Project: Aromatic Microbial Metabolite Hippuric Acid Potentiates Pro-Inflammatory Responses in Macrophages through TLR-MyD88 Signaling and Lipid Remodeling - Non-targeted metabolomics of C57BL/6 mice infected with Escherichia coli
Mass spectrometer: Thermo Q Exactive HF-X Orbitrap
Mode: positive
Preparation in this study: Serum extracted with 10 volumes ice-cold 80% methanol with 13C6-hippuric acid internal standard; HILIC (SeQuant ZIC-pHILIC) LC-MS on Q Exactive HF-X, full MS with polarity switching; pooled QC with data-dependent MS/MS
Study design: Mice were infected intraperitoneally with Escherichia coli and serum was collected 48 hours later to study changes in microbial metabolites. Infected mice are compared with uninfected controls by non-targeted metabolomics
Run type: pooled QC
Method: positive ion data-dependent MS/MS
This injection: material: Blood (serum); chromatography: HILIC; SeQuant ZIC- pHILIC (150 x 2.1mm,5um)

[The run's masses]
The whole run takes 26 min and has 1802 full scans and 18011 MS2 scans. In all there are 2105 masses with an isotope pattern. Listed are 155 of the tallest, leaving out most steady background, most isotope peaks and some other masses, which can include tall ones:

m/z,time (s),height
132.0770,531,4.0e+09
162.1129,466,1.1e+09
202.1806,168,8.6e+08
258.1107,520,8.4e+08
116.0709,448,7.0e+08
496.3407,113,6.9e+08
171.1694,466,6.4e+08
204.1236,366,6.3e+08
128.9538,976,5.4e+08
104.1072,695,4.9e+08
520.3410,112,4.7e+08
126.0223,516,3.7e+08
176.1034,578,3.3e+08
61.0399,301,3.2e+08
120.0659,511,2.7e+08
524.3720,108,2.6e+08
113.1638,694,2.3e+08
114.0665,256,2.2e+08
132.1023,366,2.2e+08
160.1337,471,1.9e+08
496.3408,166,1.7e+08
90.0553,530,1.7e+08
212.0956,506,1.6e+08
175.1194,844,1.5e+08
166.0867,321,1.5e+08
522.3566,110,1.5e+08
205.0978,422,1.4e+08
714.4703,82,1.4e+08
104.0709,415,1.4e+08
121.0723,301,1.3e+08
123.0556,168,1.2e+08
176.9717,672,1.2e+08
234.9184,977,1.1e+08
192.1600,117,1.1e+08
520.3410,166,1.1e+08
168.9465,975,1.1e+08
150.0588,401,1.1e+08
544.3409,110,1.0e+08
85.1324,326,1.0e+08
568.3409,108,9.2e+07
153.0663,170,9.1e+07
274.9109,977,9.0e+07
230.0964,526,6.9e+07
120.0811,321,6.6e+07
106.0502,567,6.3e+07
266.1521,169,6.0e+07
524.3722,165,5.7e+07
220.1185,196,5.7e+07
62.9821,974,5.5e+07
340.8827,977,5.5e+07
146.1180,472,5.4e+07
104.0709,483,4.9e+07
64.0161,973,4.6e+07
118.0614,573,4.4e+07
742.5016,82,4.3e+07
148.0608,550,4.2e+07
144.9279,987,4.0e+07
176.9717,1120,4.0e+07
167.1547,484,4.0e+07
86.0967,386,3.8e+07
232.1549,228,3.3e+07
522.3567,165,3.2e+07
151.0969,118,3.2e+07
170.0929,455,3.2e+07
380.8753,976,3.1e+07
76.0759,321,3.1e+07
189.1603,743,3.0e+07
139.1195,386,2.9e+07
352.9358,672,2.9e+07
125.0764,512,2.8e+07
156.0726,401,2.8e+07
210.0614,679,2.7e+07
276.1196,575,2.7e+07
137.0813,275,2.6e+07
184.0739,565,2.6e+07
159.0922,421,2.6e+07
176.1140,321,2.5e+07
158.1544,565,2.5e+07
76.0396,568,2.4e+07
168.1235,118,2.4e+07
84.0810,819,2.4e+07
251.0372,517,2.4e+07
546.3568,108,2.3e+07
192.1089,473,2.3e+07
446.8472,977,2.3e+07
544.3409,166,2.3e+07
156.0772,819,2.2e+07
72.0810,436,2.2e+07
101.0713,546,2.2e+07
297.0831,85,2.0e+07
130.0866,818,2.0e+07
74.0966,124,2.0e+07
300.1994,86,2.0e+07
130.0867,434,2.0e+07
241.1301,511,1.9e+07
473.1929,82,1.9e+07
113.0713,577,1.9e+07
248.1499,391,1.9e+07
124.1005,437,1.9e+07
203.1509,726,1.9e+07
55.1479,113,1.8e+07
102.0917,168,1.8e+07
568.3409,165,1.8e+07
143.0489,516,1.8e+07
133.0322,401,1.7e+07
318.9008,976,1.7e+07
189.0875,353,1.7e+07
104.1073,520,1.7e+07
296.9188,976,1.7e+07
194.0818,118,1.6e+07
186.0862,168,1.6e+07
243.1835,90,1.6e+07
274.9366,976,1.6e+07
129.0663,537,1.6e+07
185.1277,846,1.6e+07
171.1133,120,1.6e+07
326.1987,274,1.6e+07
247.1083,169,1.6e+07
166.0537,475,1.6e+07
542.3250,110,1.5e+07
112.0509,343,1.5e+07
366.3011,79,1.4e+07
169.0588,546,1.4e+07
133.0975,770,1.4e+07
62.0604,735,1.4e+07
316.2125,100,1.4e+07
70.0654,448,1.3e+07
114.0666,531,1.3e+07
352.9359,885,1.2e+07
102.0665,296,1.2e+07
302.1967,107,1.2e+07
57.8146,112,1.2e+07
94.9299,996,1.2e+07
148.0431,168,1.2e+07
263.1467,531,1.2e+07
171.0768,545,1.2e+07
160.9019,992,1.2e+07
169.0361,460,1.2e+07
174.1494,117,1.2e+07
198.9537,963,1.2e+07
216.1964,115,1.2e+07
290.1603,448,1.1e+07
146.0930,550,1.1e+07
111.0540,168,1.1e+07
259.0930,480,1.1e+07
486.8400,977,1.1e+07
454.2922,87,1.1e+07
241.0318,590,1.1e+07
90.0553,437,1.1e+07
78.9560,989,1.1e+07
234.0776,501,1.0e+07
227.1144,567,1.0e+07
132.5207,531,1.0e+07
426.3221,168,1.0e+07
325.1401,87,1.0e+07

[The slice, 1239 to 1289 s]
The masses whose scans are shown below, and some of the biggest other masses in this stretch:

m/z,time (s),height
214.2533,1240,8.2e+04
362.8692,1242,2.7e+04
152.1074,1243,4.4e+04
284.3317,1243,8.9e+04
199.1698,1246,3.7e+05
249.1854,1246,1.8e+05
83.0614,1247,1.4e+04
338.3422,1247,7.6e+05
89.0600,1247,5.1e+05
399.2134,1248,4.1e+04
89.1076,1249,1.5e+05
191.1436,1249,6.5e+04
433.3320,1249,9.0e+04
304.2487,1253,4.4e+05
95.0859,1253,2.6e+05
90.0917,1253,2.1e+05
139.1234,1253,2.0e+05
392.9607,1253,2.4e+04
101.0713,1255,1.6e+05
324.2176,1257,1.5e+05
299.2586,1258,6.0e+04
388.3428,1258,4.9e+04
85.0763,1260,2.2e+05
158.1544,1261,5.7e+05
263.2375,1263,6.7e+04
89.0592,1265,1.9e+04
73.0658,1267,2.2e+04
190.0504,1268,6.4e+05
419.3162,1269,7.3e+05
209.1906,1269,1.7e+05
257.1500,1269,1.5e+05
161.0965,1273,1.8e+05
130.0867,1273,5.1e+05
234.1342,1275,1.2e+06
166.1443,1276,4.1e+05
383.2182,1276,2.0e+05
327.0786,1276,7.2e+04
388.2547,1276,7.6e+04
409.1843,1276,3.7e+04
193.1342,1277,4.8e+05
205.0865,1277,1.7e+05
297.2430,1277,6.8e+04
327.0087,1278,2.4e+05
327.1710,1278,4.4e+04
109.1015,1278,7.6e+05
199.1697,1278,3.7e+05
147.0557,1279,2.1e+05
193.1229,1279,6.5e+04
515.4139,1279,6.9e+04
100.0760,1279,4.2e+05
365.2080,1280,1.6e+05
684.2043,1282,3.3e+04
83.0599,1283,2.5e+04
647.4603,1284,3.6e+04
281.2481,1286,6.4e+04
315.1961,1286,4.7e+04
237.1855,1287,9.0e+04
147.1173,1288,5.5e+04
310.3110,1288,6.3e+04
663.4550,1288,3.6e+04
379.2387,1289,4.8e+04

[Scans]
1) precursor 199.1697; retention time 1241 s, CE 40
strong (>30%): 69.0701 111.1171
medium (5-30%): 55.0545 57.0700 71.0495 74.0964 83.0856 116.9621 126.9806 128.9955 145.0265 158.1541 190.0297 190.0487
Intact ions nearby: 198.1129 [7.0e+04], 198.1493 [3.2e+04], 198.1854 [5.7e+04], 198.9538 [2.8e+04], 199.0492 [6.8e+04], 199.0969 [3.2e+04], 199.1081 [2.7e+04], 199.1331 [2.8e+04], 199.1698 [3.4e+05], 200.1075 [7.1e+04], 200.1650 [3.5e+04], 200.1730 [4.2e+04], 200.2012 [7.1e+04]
Composition C12H23O2+; not identified further.
Assigned peaks:
55.0545: C4H7+
57.0700: C4H9+
69.0701: C5H9+
71.0495: C4H7O+
83.0856: C6H11+
111.1171: C8H15+ (C4H8O2 lost)

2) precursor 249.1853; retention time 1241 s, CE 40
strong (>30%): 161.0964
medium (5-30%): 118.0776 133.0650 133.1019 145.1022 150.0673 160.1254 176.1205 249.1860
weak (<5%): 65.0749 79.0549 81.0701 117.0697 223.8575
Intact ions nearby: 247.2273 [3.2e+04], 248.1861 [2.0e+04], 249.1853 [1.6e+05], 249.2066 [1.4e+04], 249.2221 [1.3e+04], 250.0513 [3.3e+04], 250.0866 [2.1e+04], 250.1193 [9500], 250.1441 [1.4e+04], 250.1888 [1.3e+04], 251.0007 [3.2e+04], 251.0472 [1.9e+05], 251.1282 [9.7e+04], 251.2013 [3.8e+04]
Composition C16H25O2+; not identified further.
Assigned peaks:
79.0549: C6H7+
117.0697: C9H9+
118.0776: C9H10+•
133.0650: C9H9O+
133.1019: C10H13+
145.1022: C11H13+
150.0673: C9H10O2+•
161.0964: C11H13O+ (C5H12O lost)
176.1205: C12H16O+•
249.1860: C16H25O2+ (precursor)

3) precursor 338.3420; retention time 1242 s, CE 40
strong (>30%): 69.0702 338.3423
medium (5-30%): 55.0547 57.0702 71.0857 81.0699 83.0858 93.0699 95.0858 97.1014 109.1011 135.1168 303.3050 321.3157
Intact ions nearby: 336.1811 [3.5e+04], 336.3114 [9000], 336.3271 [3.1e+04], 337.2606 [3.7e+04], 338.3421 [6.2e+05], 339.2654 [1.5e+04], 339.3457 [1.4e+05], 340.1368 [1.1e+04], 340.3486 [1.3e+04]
C22H43NO, seen as [M+H]+: FA 22:1 amide.
Assigned peaks:
55.0547: C4H7+
57.0702: C4H9+
69.0702: C5H9+
71.0857: C5H11+
81.0699: C6H9+
83.0858: C6H11+
93.0699: C7H9+
95.0858: C7H11+
97.1014: C7H13+
109.1011: C8H13+
135.1168: C10H15+
303.3050: C22H39+ (H2O + NH3 lost)
321.3157: C22H41O+ (NH3 lost)
338.3423: C22H44NO+ (precursor)

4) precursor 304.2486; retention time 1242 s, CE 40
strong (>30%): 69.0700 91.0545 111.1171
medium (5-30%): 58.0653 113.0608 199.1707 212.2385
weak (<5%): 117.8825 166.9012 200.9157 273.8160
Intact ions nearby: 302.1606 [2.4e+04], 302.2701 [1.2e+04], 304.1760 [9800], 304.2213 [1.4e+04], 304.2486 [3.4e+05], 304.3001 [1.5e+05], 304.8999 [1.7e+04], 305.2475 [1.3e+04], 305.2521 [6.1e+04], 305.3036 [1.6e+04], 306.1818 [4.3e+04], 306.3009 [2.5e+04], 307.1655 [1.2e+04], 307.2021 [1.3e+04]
Composition C16H34NO4+; not identified further. Likely class: Carboxylic acids and derivatives.
Assigned peaks:
69.0700: C5H9+
91.0545: C7H7+
111.1171: C8H15+
113.0608: C6H9O2+
199.1707: C12H23O2+
212.2385: C14H30N+ (C2H4O4 lost)

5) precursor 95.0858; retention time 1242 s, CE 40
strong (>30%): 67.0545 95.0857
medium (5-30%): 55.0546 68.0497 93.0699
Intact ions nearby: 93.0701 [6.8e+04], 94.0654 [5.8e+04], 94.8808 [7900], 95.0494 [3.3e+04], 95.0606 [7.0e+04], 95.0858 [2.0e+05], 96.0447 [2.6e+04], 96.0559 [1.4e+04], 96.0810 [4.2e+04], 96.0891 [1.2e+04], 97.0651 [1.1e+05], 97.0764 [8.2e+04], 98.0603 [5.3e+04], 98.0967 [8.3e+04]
Composition C7H11+; not identified further.
Assigned peaks:
55.0546: C4H7+ (C3H4 lost)
67.0545: C5H7+ (C2H4 lost)
95.0857: C7H11+ (precursor)

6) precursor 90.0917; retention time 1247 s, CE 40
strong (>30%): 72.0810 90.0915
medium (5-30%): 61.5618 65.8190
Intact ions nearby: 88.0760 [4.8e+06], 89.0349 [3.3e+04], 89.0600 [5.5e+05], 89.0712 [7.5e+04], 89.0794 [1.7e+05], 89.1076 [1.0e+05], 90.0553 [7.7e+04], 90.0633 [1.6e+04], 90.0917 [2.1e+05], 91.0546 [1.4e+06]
[M+H]+ of C4H11NO, probably Dimethylethanolamine, CN(C)CCO. This scan alone may not settle the call.
Assigned peaks:
72.0810: C4H10N+ (H2O lost)
90.0915: C4H12NO+ (precursor)
Chance of each structure for C4H11NO [M+H]+:
72% Dimethylethanolamine, CN(C)CCO
28% something else

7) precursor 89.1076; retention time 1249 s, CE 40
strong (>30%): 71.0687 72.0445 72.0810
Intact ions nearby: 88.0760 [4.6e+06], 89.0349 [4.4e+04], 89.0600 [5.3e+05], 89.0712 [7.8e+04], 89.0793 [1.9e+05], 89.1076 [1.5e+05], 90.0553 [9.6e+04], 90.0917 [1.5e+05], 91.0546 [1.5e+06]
Tentative composition C4H13N2+. The spectrum may be mixed.

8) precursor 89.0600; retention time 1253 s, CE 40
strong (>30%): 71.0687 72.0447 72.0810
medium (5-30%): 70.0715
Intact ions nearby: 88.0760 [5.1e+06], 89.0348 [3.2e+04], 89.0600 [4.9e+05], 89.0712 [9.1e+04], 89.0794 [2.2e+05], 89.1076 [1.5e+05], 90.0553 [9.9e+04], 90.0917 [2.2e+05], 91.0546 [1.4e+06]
Composition C4H9O2+; not identified further. Possibly formed in the source.

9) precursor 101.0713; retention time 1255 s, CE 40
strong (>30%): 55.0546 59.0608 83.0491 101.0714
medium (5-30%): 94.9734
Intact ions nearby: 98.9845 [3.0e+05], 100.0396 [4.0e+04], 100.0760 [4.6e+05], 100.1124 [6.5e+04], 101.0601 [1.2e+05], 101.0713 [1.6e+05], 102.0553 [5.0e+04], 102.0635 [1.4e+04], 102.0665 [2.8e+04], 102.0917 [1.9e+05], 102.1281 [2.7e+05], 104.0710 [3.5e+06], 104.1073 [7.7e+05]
Likely formula C4H8N2O ([M+H]+, ion C4H9N2O+).

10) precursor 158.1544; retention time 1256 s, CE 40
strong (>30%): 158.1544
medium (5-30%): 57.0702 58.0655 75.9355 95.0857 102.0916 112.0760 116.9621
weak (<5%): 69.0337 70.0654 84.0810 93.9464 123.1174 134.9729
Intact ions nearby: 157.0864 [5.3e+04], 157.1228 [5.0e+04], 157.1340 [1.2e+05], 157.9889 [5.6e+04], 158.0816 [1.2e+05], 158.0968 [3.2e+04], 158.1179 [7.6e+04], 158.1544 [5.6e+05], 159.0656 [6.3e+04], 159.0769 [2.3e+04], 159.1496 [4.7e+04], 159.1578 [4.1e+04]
Composition C9H20NO+; not identified further.
Assigned peaks:
57.0702: C4H9+
58.0655: C3H8N+
69.0337: C4H5O+
70.0654: C4H8N+ (C5H12O lost)
84.0810: C5H10N+ (C4H10O lost)
95.0857: C7H11+
102.0916: C5H12NO+ (C4H8 lost)
123.1174: C9H15+ (H2O + NH3 lost)
158.1544: C9H20NO+ (precursor)

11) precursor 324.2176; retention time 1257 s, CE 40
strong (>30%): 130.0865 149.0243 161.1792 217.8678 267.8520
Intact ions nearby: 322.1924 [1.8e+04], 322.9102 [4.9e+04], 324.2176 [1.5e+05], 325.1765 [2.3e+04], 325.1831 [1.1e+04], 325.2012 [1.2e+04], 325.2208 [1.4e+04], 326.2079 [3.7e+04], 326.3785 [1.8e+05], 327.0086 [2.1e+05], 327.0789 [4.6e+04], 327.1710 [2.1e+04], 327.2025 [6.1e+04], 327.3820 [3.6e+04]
Tentative composition C18H30NO4+.

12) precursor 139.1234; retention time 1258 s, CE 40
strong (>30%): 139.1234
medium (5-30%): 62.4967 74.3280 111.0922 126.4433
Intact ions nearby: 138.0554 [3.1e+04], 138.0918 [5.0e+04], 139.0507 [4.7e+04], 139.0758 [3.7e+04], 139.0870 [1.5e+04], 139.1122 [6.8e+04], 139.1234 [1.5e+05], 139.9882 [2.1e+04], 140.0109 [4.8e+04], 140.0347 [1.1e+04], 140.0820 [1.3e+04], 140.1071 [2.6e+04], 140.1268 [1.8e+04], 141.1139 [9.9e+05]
Composition C8H15N2+; not identified further. This scan alone may not settle the call. The spectrum may be mixed.
Assigned peaks:
111.0922: C6H11N2+ (C2H4 lost)
139.1234: C8H15N2+ (precursor)

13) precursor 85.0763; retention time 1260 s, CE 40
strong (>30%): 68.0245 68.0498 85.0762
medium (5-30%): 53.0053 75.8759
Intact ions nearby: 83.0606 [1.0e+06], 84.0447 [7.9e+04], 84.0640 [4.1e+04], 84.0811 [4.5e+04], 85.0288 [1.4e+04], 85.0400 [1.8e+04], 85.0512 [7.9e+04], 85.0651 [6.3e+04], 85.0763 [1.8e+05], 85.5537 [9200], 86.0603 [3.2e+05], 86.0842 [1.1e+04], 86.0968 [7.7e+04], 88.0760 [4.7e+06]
Tentative composition C4H9N2+. Possibly formed in the source.

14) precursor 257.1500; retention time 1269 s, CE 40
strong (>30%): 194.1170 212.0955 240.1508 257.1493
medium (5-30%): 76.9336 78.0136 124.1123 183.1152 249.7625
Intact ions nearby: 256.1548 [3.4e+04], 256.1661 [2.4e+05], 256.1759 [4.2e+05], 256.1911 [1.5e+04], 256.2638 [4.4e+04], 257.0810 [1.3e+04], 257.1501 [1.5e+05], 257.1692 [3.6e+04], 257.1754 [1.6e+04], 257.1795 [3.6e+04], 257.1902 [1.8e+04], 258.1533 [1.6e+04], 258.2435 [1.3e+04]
Tentative composition C12H21N2O4+. The call may need more than this one scan.

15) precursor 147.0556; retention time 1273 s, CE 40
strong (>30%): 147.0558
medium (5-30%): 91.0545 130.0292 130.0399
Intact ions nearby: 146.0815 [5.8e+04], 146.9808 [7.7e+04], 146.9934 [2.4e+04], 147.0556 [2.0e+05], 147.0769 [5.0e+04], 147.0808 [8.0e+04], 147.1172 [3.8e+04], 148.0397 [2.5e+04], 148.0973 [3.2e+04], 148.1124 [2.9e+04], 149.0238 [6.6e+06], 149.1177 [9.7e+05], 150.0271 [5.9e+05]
Likely formula C8H6N2O ([M+H]+, ion C8H7N2O+). The spectrum may be mixed.
Assigned peaks:
91.0545: C7H7+ (CN2O lost)
147.0558: C8H7N2O+ (precursor)
Chance of each structure for C8H6N2O [M+H]+:
4% 2-aminoindol-3-one, NC1=Nc2ccccc2C1=O
4% 4-cyanobenzamide, N#Cc1ccc(C(N)=O)cc1
4% 3-imino-1-pyridin-3-ylprop-2-en-1-one, N=C=CC(=O)c1cccnc1
88% something else

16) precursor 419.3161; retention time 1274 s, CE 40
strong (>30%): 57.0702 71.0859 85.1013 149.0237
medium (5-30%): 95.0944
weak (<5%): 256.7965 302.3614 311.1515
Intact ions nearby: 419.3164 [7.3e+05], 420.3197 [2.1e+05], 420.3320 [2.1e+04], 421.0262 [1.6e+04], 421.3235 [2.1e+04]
Likely formula C26H42O4 ([M+H]+, ion C26H43O4+).
Assigned peaks:
57.0702: C4H9+
71.0859: C5H11+
85.1013: C6H13+
149.0237: C8H5O3+

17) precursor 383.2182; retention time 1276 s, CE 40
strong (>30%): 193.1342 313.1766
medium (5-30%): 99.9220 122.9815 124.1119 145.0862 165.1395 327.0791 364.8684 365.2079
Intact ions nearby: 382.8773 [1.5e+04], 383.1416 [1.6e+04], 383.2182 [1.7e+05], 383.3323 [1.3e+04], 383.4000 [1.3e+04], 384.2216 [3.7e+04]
Level 4: C19H30N2O6 | [M+H]+.
Assigned peaks:
124.1119: C8H14N+
145.0862: C7H13O3+
165.1395: C10H17N2+
193.1342: C11H17N2O+
313.1766: C15H25N2O5+ (C4H6O lost)
365.2079: C19H29N2O5+ (H2O lost)

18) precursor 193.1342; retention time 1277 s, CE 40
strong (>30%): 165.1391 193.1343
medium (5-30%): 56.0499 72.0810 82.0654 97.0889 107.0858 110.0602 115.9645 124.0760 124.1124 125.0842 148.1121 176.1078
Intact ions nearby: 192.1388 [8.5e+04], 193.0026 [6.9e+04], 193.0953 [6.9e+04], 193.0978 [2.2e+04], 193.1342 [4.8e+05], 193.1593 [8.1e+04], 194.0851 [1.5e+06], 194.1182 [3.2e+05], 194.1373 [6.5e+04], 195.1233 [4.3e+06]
Composition C11H17N2O+; not identified further.
Assigned peaks:
56.0499: C3H6N+
72.0810: C4H10N+
82.0654: C5H8N+
107.0858: C8H11+ (C3H6N2O lost)
110.0602: C6H8NO+ (C5H9N lost)
124.0760: C7H10NO+ (C4H7N lost)
124.1124: C8H14N+ (C3H3NO lost)
148.1121: C10H14N+ (CH3NO lost)
165.1391: C10H17N2+ (CO lost)
176.1078: C11H14NO+ (NH3 lost)
193.1343: C11H17N2O+ (precursor)

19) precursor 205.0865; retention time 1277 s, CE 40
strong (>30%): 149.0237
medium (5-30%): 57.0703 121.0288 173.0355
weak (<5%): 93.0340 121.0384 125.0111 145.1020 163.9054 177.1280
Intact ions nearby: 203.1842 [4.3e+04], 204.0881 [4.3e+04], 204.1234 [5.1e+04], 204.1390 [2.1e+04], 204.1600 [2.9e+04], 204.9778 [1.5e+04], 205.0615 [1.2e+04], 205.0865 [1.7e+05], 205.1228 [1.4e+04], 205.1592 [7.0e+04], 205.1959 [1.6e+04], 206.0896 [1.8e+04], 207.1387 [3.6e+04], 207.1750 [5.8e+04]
Composition C12H13O3+; not identified further. Likely class: Benzene and substituted derivatives.
Assigned peaks:
57.0703: C4H9+
121.0288: C7H5O2+ (C5H8O lost)
149.0237: C8H5O3+ (C4H8 lost)

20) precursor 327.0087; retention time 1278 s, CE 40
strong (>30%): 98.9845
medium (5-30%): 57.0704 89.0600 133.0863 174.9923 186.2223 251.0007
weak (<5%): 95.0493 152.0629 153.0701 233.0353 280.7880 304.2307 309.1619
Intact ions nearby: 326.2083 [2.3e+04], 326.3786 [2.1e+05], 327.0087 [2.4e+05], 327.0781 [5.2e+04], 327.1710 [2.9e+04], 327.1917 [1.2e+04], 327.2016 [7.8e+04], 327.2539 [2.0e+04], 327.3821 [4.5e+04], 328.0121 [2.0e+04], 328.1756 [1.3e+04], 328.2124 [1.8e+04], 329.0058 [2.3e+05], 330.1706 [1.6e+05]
Composition C9H19Cl3O4P+; not identified further. Likely class: Organic phosphoric acids and derivatives.
Assigned peaks:
57.0704: C4H9+
Chance of each structure for C9H18Cl3O4P [M+H]+:
28% Tris(1-chloro-2-propyl)phosphate, CC(CCl)OP(=O)(OC(C)CCl)OC(C)CCl
5% bis(1-chloropropan-2-yl) 2-chloropropyl phosphate, CC(Cl)COP(=O)(OC(C)CCl)OC(C)CCl
4% Tris(2-chloropropyl) phosphate, CC(Cl)COP(=O)(OCC(C)Cl)OCC(C)Cl
63% something else

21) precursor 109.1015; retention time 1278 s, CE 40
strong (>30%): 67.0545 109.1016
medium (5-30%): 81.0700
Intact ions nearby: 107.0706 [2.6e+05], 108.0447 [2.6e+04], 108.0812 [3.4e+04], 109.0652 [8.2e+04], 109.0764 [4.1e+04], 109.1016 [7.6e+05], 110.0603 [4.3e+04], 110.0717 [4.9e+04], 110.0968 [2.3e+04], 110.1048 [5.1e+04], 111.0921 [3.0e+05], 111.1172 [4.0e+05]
Composition C8H13+; not identified further.
Assigned peaks:
67.0545: C5H7+ (C3H6 lost)
81.0700: C6H9+ (C2H4 lost)
109.1016: C8H13+ (precursor)

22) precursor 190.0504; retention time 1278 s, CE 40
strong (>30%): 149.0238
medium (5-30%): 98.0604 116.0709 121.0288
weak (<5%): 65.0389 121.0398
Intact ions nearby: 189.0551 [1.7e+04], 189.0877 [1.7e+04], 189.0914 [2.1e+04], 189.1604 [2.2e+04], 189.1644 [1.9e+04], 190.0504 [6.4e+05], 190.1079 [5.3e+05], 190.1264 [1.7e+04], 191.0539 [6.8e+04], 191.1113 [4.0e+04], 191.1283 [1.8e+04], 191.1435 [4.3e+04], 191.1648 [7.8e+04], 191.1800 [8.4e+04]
Tentative composition C10H8NO3+.
Assigned peaks:
121.0288: C7H5O2+ (C3H3NO lost)
149.0238: C8H5O3+ (C2H3N lost)

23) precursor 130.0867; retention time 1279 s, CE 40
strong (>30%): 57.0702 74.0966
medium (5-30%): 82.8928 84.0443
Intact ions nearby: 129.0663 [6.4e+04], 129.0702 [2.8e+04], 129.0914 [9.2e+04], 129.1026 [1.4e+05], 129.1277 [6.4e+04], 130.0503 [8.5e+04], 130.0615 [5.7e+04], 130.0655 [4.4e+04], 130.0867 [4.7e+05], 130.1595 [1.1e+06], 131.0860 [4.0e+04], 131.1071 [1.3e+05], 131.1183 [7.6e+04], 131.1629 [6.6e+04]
Likely formula C6H11NO2 ([M+H]+, ion C6H12NO2+).
Assigned peaks:
57.0702: C4H9+ (C2H3NO2 lost)
74.0966: C4H12N+ (C2O2 lost)
84.0443: C4H6NO+ (C2H6O lost)
Chance of each structure for C6H11NO2 [M+H]+:
38% Pipecolic acid, O=C(O)C1CCCCN1
4% N-(2-methylpropyl)-2-oxoacetamide, CC(C)CNC(=O)C=O
58% something else

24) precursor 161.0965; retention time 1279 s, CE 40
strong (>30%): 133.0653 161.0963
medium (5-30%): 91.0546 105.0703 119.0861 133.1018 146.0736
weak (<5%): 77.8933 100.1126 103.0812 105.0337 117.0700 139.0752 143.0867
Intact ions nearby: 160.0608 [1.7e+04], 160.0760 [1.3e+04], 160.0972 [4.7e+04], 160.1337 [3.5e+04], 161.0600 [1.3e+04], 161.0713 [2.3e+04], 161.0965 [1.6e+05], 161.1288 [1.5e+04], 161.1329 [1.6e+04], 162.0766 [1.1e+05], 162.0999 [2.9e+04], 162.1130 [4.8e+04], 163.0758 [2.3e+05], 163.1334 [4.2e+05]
Composition C11H13O+; not identified further. Possibly formed in the source.
Assigned peaks:
91.0546: C7H7+ (C4H6O lost)
105.0337: C7H5O+ (C4H8 lost)
105.0703: C8H9+ (C3H4O lost)
117.0700: C9H9+ (C2H4O lost)
119.0861: C9H11+ (C2H2O lost)
133.0653: C9H9O+ (C2H4 lost)
133.1018: C10H13+ (CO lost)
143.0867: C11H11+ (H2O lost)
146.0736: C10H10O+•
161.0963: C11H13O+ (precursor)

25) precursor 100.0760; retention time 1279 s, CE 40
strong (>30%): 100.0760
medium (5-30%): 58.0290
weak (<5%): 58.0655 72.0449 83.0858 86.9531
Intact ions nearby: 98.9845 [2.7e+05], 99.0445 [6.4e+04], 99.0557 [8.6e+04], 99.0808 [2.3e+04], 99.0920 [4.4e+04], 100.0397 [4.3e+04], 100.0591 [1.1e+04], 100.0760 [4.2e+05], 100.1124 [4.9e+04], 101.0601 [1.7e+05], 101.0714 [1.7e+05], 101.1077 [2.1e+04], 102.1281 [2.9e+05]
Composition C5H10NO+; not identified further.
Assigned peaks:
58.0290: C2H4NO+ (C3H6 lost)
58.0655: C3H8N+ (C2H2O lost)
72.0449: C3H6NO+ (C2H4 lost)
100.0760: C5H10NO+ (precursor)

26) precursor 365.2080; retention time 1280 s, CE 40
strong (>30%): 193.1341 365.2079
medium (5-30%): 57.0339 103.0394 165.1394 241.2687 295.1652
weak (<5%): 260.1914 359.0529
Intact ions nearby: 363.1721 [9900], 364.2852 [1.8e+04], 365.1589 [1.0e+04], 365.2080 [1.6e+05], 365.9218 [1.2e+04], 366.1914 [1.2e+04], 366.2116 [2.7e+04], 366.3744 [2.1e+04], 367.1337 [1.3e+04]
Precursor ion composition C19H29N2O5+; no structure assigned.
Assigned peaks:
57.0339: C3H5O+
103.0394: C4H7O3+
165.1394: C10H17N2+
193.1341: C11H17N2O+
295.1652: C15H23N2O4+ (C4H6O lost)
365.2079: C19H29N2O5+ (precursor)

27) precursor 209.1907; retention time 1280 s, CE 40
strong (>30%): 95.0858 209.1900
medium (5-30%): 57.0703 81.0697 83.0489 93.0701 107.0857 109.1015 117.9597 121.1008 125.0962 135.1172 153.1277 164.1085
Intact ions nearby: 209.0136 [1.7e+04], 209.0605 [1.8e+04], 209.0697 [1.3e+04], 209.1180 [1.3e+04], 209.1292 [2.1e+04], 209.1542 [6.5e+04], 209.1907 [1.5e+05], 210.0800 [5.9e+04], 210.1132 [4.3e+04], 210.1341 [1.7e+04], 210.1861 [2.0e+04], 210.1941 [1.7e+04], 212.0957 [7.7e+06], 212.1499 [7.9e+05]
Composition C14H25O+; not identified further.
Assigned peaks:
57.0703: C4H9+
81.0697: C6H9+
83.0489: C5H7O+
93.0701: C7H9+
95.0858: C7H11+
107.0857: C8H11+
109.1015: C8H13+
121.1008: C9H13+ (C5H12O lost)
125.0962: C8H13O+ (C6H12 lost)
135.1172: C10H15+ (C4H10O lost)
153.1277: C10H17O+ (C4H8 lost)
209.1900: C14H25O+ (precursor)

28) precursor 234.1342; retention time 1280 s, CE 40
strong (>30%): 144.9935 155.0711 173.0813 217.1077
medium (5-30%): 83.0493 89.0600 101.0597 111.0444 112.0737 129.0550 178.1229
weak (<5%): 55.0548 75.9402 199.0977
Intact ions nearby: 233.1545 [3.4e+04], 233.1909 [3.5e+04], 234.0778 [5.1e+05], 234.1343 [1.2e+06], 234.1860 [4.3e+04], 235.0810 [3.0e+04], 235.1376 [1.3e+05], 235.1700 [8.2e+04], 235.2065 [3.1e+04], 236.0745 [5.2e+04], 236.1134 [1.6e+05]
Composition C10H20NO5+; not identified further.
Assigned peaks:
55.0548: C4H7+
83.0493: C5H7O+
89.0600: C4H9O2+
101.0597: C5H9O2+
111.0444: C6H7O2+
129.0550: C6H9O3+
155.0711: C8H11O3+
173.0813: C8H13O4+ (C2H7NO lost)
217.1077: C10H17O5+ (NH3 lost)

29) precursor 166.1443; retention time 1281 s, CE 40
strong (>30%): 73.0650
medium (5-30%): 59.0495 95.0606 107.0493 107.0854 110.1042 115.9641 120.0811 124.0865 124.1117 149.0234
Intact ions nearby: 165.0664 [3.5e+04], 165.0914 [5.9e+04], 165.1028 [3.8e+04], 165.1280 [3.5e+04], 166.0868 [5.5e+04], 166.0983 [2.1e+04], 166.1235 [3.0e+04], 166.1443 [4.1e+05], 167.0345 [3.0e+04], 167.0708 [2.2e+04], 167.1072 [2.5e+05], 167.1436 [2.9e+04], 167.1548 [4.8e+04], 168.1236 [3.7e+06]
Likely formula C7H16O3 ([M+NH4]+, ion C7H20NO3+).
Assigned peaks:
59.0495: C3H7O+
73.0650: C4H9O+
Chance of each structure for C7H16O3 [M+NH4]+:
14% 1-(1-methoxypropan-2-yloxy)propan-2-ol, COCC(C)OCC(C)O
4% 1-(2-methoxypropoxy)propan-2-ol, COC(C)COCC(C)O
4% 2-(1-methoxypropan-2-yloxy)propan-1-ol, COCC(C)OC(C)CO
3% 1-ethoxy-2-(2-methoxyethoxy)ethane, CCOCCOCCOC
75% something else

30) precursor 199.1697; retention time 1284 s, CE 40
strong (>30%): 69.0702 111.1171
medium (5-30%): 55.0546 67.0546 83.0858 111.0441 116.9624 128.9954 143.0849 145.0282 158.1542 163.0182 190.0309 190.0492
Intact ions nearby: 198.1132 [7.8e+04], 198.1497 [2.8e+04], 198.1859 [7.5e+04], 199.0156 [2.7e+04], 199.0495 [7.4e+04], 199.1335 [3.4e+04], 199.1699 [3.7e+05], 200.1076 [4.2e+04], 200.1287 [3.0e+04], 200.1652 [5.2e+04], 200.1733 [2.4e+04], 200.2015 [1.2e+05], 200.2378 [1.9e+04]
Composition C12H23O2+; not identified further.
Assigned peaks:
55.0546: C4H7+
67.0546: C5H7+
69.0702: C5H9+
83.0858: C6H11+
111.1171: C8H15+ (C4H8O2 lost)

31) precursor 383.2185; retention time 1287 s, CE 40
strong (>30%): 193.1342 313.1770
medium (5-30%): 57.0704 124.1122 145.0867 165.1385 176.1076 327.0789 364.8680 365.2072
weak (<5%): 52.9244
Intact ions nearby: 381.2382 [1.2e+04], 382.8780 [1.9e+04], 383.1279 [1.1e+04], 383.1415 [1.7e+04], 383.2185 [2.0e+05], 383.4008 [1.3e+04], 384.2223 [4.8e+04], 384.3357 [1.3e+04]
Best formula C19H30N2O6 as [M+H]+; not identified further.
Assigned peaks:
57.0704: C4H9+
124.1122: C8H14N+
145.0867: C7H13O3+
165.1385: C10H17N2+
176.1076: C11H14NO+
193.1342: C11H17N2O+
313.1770: C15H25N2O5+ (C4H6O lost)
365.2072: C19H29N2O5+ (H2O lost)

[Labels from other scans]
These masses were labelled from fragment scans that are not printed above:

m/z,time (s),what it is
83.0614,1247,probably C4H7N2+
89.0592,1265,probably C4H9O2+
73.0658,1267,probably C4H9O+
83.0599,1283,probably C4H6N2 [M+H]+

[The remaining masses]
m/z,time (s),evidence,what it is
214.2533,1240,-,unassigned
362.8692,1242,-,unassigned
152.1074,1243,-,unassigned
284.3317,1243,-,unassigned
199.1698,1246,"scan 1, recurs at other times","C12H23O2+ (perhaps background, or a peak's tail)"
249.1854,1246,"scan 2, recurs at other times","C16H25O2+ (perhaps background, or a peak's tail)"
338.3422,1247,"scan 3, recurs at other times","putatively FA 22:1 amide, C22H43NO [M+H]+, usually a lab contaminant (perhaps background, or a peak's tail)"
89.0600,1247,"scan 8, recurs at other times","probably C4H9O2+ (perhaps background, or a peak's tail)"
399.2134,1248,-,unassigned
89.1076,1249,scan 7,tentatively C4H13N2+ (the spectrum may be mixed)
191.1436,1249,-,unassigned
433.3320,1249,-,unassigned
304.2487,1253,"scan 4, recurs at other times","C16H34NO4+ (perhaps background, or a peak's tail)"
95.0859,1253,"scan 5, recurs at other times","C7H11+ (perhaps background, or a peak's tail)"
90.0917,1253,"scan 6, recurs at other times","likely Dimethylethanolamine, C4H11NO [M+H]+ (perhaps background, or a peak's tail)"
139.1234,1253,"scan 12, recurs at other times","probably C8H15N2+ (the spectrum may be mixed) (perhaps background, or a peak's tail)"
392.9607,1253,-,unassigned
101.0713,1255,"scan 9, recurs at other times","probably C4H8N2O [M+H]+ (perhaps background, or a peak's tail)"
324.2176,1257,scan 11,tentatively C18H30NO4+
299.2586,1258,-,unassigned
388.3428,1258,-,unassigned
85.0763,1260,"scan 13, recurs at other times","tentatively C4H9N2+ (perhaps background, or a peak's tail)"
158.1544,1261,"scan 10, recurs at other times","C9H20NO+ (perhaps background, or a peak's tail)"
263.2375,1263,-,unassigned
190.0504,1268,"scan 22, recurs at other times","tentatively C10H8NO3+ (perhaps background, or a peak's tail)"
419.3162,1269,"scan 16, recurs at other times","probably C26H42O4 [M+H]+ (perhaps background, or a peak's tail)"
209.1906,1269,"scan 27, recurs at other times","C14H25O+ (perhaps background, or a peak's tail)"
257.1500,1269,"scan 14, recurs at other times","tentatively C12H21N2O4+ (perhaps background, or a peak's tail)"
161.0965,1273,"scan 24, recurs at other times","C11H13O+ (perhaps background, or a peak's tail)"
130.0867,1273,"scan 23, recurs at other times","probably C6H11NO2 [M+H]+ (perhaps background, or a peak's tail)"
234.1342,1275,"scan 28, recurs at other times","C10H20NO5+ (perhaps background, or a peak's tail)"
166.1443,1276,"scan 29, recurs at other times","probably C7H16O3 [M+NH4]+ (perhaps background, or a peak's tail)"
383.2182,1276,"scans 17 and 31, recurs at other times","probably C19H30N2O6 [M+H]+ (perhaps background, or a peak's tail)"
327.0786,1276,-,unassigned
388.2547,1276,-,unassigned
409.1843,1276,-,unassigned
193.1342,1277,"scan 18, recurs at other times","C11H17N2O+ (perhaps background, or a peak's tail)"
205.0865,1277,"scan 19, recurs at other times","C12H13O3+ (perhaps background, or a peak's tail)"
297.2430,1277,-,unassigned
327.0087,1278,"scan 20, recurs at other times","C9H19Cl3O4P+ (perhaps background, or a peak's tail)"
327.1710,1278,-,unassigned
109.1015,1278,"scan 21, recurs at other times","C8H13+ (perhaps background, or a peak's tail)"
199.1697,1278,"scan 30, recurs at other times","C12H23O2+ (perhaps background, or a peak's tail)"
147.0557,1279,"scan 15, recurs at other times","probably C8H6N2O [M+H]+ (the spectrum may be mixed) (perhaps background, or a peak's tail)"
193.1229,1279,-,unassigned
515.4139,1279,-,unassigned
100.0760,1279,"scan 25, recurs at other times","C5H10NO+ (perhaps background, or a peak's tail)"
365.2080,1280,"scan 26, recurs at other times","C19H29N2O5+ (perhaps background, or a peak's tail)"
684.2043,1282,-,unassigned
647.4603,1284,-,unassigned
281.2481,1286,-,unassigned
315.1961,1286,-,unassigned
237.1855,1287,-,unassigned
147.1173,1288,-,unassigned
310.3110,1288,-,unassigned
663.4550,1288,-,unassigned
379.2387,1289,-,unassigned